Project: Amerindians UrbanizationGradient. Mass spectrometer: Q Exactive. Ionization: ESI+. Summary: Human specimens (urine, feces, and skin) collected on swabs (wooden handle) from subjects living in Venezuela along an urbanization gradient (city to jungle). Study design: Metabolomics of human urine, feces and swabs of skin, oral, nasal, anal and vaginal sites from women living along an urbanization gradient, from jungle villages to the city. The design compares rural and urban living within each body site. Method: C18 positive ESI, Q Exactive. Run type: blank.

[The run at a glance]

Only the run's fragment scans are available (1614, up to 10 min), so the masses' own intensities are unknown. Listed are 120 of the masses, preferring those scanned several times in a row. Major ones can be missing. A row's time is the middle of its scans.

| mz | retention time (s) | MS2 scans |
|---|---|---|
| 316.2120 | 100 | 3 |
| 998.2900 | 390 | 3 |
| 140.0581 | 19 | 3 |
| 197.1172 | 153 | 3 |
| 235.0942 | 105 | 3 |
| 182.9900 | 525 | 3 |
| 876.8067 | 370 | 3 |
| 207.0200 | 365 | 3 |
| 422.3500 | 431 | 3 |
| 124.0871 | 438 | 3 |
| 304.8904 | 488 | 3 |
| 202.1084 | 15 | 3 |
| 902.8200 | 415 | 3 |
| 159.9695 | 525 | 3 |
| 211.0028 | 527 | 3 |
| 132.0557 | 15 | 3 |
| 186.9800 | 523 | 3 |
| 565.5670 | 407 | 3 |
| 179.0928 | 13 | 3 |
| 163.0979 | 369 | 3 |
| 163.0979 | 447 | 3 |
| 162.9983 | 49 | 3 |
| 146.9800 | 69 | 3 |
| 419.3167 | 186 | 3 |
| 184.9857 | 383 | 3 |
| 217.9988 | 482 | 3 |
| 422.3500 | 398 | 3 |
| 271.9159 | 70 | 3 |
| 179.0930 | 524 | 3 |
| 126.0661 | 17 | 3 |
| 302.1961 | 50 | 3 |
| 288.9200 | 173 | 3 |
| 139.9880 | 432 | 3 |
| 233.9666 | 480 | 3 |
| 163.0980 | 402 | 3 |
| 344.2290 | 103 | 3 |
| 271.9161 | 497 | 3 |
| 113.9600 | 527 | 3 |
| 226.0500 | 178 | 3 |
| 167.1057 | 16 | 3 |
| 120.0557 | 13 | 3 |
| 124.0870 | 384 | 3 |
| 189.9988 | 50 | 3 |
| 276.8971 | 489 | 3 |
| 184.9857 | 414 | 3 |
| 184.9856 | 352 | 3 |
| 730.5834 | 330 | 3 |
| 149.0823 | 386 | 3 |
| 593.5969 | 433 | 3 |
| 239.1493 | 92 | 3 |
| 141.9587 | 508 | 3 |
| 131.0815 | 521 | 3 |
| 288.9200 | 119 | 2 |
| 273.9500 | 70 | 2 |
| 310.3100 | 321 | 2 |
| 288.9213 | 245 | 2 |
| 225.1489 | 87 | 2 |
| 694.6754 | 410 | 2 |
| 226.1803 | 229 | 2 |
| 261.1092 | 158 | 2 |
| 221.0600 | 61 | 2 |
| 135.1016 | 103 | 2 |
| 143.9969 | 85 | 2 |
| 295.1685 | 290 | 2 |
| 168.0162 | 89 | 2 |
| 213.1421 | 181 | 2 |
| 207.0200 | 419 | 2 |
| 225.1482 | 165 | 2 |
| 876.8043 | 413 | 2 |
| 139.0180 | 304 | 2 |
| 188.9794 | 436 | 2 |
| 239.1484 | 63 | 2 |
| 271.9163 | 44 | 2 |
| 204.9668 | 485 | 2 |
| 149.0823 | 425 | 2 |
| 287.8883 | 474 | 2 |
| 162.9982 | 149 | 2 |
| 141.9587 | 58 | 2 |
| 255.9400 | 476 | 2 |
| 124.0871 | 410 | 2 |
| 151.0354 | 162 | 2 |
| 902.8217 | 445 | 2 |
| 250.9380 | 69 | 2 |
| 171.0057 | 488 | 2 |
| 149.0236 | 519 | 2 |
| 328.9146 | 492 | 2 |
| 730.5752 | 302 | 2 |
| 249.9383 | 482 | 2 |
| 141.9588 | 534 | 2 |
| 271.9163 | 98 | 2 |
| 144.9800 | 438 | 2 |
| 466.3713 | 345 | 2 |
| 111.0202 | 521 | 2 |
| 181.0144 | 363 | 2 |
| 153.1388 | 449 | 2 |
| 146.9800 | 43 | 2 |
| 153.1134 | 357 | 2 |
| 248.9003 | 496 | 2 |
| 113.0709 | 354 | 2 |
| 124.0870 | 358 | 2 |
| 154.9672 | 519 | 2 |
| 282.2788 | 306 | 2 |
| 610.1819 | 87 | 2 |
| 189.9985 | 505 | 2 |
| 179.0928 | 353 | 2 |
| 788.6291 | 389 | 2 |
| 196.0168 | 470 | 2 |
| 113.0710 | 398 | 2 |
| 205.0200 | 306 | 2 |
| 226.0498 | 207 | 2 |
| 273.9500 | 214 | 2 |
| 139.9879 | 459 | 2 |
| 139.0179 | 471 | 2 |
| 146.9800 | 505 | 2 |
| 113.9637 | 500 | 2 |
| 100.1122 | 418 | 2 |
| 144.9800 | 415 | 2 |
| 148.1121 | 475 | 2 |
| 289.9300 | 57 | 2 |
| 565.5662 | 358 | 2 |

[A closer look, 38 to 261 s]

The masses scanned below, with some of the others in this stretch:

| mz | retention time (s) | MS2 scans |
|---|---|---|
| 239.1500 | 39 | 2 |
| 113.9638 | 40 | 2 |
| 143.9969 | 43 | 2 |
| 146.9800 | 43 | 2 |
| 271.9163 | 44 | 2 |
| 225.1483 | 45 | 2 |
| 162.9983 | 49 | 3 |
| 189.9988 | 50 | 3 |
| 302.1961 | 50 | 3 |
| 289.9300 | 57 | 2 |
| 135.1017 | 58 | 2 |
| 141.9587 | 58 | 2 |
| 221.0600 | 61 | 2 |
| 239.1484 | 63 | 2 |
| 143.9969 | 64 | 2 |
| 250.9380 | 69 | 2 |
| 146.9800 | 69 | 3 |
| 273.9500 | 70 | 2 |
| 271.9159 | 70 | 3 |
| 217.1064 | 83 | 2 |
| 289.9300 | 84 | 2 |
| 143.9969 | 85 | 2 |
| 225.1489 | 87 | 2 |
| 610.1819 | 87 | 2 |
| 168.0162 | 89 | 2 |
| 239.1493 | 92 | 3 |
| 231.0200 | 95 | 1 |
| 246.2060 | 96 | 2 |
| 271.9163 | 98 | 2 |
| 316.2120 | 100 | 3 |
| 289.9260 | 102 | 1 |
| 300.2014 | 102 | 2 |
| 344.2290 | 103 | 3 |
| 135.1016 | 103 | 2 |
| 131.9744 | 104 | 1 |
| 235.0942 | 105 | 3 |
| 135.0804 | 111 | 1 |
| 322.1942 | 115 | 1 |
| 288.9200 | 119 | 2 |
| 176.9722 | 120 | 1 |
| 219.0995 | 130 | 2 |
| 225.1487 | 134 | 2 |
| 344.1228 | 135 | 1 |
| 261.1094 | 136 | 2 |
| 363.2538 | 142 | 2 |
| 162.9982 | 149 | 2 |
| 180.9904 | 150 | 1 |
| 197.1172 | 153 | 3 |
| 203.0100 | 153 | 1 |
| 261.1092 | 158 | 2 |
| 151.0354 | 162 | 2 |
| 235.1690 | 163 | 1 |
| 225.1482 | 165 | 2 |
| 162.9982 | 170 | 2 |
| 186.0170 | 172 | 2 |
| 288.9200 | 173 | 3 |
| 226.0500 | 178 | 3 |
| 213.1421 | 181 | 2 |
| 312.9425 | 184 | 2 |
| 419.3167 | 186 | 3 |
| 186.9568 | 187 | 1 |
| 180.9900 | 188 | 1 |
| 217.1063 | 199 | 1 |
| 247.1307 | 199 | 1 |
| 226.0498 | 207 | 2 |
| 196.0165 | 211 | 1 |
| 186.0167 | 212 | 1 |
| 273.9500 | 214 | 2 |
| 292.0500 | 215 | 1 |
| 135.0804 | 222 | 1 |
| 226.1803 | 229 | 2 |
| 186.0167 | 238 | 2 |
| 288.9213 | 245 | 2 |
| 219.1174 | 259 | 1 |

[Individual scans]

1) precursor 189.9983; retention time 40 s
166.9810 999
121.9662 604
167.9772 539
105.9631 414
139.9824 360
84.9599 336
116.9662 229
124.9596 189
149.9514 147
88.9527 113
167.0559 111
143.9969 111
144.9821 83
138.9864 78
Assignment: Reads as inorganic or metal-containing ion.

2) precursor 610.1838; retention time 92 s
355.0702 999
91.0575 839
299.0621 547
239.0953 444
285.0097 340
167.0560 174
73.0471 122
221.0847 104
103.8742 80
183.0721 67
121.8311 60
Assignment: Reads as siloxane background ion.

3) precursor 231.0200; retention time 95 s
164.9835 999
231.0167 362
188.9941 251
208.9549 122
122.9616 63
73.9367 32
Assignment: Reads as inorganic or metal-containing ion.

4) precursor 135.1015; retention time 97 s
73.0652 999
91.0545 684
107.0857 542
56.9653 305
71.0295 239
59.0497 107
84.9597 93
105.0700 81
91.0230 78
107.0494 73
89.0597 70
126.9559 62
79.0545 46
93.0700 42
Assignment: Tentatively 2-(2-Ethoxyethoxy)ethanol, CCOCCOCCO (C6H14O3, [M+H]+).

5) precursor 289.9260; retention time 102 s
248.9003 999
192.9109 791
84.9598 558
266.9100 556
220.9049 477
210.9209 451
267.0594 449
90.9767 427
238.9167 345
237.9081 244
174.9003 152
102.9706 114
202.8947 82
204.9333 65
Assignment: Reads as inorganic or metal-containing ion.

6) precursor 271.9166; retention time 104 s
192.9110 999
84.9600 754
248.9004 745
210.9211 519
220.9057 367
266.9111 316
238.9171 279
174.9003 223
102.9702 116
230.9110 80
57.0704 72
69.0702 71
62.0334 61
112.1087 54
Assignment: Reads as inorganic or metal-containing ion.

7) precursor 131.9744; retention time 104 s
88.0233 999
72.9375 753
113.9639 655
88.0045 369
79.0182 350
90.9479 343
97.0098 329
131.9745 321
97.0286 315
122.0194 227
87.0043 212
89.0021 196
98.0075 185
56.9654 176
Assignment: Reads as iron adduct ion (FeC2H6NO2+).

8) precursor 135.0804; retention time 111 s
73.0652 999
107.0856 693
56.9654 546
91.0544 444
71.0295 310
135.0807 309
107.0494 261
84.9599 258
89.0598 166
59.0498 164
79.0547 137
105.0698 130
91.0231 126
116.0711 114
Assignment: Composition C9H11O+; not identified further.

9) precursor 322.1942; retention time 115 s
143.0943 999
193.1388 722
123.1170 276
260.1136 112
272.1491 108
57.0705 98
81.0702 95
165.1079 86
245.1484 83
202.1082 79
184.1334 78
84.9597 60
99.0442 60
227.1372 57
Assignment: Fragments with one fitting formula: 123.1170 C9H15+, 99.0442 C5H7O2+, 81.0702 C6H9+, 57.0705 C4H9+.

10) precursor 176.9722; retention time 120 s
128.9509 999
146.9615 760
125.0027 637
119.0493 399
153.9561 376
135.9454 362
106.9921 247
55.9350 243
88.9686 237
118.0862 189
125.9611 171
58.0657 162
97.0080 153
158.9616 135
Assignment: Reads as inorganic or metal-containing ion.

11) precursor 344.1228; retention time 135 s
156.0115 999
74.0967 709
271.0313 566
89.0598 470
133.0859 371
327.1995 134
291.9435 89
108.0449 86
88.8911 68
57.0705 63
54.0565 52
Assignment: Fragments with one fitting formula: 108.0449 C6H6NO+, 89.0598 C4H9O2+, 74.0967 C4H12N+, 57.0705 C4H9+.

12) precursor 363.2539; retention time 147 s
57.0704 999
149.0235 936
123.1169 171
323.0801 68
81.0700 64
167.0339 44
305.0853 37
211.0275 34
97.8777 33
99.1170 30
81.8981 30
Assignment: Tentatively Diheptyl phthalate, CCCCCCCOC(=O)c1ccccc1C(=O)OCCCCCCC or a related isomer (C22H34O4, [M+H]+).
Annotated peaks: m/z 57.0704 C4H9+ | m/z 81.0700 C6H9+ | m/z 123.1169 C9H15+ | m/z 149.0235 C8H5O3+ | m/z 167.0339 C8H7O4+

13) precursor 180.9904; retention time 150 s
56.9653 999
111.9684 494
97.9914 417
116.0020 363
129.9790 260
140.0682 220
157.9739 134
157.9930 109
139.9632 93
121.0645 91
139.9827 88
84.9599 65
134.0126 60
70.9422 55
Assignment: Reads as inorganic or metal-containing ion.

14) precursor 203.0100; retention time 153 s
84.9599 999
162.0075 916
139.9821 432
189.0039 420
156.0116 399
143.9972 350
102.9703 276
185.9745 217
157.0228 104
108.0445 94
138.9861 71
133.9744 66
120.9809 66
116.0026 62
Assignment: No confident match or formula.

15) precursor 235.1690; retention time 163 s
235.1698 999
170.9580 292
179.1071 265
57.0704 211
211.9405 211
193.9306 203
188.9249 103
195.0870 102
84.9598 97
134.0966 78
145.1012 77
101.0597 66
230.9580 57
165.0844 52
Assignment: Tentative composition C15H23O2+.

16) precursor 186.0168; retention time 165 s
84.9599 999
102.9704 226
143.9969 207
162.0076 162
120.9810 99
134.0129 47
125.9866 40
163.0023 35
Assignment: Reads as calcium adduct ion (CaC4H8N3O3+).

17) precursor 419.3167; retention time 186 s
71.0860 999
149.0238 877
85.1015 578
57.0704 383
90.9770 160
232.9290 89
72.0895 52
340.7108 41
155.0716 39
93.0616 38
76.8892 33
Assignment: Likely formula C26H42O4 ([M+H]+, ion C26H43O4+). Class: Benzene and substituted derivatives.
Annotated peaks: m/z 57.0704 C4H9+ | m/z 71.0860 C5H11+ | m/z 85.1015 C6H13+ | m/z 149.0238 C8H5O3+

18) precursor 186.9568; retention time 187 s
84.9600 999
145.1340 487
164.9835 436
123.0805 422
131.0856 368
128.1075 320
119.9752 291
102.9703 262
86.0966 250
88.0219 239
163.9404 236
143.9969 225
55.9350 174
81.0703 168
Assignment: No annotation.

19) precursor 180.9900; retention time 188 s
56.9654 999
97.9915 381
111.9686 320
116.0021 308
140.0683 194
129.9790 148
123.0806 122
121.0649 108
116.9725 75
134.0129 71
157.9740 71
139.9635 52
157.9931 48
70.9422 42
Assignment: Reads as calcium adduct ion (CaC3H6N2O3Na+).

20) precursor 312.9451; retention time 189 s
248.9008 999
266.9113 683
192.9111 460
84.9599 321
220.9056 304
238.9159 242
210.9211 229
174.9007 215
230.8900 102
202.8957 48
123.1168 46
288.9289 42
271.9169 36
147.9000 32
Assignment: Reads as inorganic or metal-containing ion.

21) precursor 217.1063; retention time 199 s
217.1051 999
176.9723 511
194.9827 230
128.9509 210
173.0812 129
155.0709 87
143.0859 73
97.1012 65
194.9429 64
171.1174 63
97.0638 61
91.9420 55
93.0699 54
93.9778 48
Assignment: Fragments with one fitting formula: 171.1174 C13H15+, 155.0709 C8H11O3+, 143.0859 C11H11+, 97.1012 C7H13+, 93.0699 C7H9+.

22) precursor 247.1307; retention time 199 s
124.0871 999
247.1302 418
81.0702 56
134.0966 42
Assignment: Composition C13H20NaO3+; not identified further. Another ion of the same compound would help confirm this.

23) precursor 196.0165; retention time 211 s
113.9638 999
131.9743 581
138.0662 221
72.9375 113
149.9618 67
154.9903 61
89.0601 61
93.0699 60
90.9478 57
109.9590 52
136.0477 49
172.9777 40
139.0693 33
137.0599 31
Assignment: Reads as inorganic or metal-containing ion.

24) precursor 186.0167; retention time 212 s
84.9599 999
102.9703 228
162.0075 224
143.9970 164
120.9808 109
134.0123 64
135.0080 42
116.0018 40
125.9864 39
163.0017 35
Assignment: Reads as calcium adduct ion (CaC4H8N3O3+).

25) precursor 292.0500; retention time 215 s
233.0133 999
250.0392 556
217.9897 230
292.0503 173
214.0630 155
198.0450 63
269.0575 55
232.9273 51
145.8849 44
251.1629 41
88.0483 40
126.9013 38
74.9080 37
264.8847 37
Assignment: Likely formula C12H15Cl2NO3 ([M+H]+, ion C12H16Cl2NO3+).
Annotated peaks: m/z 214.0630 C10H13ClNO2+ | m/z 217.9897 C9H8Cl2O2+• | m/z 233.0133 C10H11Cl2O2+ | m/z 250.0392 C10H14Cl2NO2+ | m/z 292.0503 precursor

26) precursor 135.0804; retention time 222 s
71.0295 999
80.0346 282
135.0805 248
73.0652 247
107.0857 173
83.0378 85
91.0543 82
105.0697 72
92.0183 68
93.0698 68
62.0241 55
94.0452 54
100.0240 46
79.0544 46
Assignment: Composition C9H11O+; not identified further. Much of the strong signal is not assigned to this ion.

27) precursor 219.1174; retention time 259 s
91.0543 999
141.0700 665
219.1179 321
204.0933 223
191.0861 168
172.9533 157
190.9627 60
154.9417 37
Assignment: Composition C17H15+; not identified further. Another ion of the same compound would help confirm this.
Annotated peaks: m/z 91.0543 C7H7+ | m/z 141.0700 C11H9+ | m/z 191.0861 C15H11+ | m/z 204.0933 C16H12+• | m/z 219.1179 precursor

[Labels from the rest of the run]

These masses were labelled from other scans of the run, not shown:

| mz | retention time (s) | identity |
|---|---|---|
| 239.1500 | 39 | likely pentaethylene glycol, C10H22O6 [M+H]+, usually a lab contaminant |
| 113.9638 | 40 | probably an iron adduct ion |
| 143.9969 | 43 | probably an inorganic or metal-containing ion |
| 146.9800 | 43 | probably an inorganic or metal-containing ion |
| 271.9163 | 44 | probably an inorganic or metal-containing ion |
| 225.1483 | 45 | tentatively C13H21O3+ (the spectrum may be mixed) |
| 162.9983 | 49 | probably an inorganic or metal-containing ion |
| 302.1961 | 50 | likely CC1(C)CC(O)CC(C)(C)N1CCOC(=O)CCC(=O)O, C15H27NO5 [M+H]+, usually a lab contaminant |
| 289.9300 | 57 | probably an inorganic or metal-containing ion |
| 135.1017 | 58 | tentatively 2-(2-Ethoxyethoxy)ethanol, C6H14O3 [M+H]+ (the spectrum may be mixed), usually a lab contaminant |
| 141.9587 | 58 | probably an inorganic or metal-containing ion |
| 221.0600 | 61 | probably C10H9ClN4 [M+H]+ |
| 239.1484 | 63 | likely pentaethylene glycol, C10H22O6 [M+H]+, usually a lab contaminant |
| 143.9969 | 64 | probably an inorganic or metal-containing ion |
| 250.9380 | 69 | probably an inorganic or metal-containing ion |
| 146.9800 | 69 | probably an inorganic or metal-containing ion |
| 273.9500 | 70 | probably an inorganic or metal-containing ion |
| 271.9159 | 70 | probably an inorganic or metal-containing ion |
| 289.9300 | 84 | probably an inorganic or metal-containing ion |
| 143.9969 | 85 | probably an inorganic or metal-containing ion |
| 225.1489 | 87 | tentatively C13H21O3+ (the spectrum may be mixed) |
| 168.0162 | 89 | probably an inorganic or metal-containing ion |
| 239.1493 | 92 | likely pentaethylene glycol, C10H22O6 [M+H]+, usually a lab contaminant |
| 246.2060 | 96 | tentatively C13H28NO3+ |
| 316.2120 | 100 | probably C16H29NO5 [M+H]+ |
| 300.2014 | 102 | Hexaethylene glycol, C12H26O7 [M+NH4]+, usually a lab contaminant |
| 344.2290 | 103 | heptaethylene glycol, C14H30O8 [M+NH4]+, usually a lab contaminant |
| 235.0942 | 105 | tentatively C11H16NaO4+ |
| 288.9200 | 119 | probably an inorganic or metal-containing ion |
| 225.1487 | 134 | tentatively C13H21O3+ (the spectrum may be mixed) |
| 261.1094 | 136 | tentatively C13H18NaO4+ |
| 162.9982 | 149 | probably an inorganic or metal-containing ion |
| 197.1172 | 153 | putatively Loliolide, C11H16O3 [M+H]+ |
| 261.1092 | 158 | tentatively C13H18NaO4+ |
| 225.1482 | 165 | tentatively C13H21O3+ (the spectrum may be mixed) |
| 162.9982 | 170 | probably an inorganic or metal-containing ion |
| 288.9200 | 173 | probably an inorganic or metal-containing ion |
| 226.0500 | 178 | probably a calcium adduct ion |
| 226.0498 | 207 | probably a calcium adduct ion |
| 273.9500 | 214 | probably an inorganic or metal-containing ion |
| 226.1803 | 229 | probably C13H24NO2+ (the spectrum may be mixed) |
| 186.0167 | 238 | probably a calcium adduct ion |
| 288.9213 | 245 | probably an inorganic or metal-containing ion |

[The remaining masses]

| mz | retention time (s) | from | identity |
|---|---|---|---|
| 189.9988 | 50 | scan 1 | probably an inorganic or metal-containing ion |
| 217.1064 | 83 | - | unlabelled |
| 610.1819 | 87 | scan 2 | probably a siloxane background ion |
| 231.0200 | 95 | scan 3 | probably an inorganic or metal-containing ion |
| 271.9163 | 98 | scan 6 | probably an inorganic or metal-containing ion |
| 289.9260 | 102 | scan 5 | probably an inorganic or metal-containing ion |
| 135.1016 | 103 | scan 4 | tentatively 2-(2-Ethoxyethoxy)ethanol, C6H14O3 [M+H]+, usually a lab contaminant |
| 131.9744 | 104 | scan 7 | probably an iron adduct ion |
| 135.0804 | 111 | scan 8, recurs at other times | probably C9H11O+ (perhaps background, or a peak's tail) |
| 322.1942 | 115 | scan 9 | unlabelled |
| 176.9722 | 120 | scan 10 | probably an inorganic or metal-containing ion |
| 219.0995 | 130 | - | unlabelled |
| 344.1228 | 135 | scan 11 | unlabelled |
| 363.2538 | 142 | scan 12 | tentatively Diheptyl phthalate or an isomer, C22H34O4 [M+H]+, usually a lab contaminant |
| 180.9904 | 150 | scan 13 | probably an inorganic or metal-containing ion |
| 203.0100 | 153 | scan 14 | unlabelled |
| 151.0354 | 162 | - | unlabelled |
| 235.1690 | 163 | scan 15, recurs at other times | tentatively C15H23O2+ (perhaps background, or a peak's tail) |
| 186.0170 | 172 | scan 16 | probably a calcium adduct ion |
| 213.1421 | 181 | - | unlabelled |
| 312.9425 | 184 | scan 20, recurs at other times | probably an inorganic or metal-containing ion (perhaps background, or a peak's tail) |
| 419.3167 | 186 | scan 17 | probably C26H42O4 [M+H]+ |
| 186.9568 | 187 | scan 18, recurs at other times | unlabelled (perhaps background, or a peak's tail) |
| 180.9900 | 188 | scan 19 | probably a calcium adduct ion |
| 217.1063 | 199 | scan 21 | unlabelled |
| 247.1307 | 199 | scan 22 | probably C13H20NaO3+ |
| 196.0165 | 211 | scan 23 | probably an inorganic or metal-containing ion |
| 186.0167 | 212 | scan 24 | probably a calcium adduct ion |
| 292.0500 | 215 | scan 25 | probably C12H15Cl2NO3 [M+H]+ |
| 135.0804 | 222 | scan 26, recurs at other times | probably C9H11O+ (the spectrum may be mixed) (perhaps background, or a peak's tail) |
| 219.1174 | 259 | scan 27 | probably C17H15+ |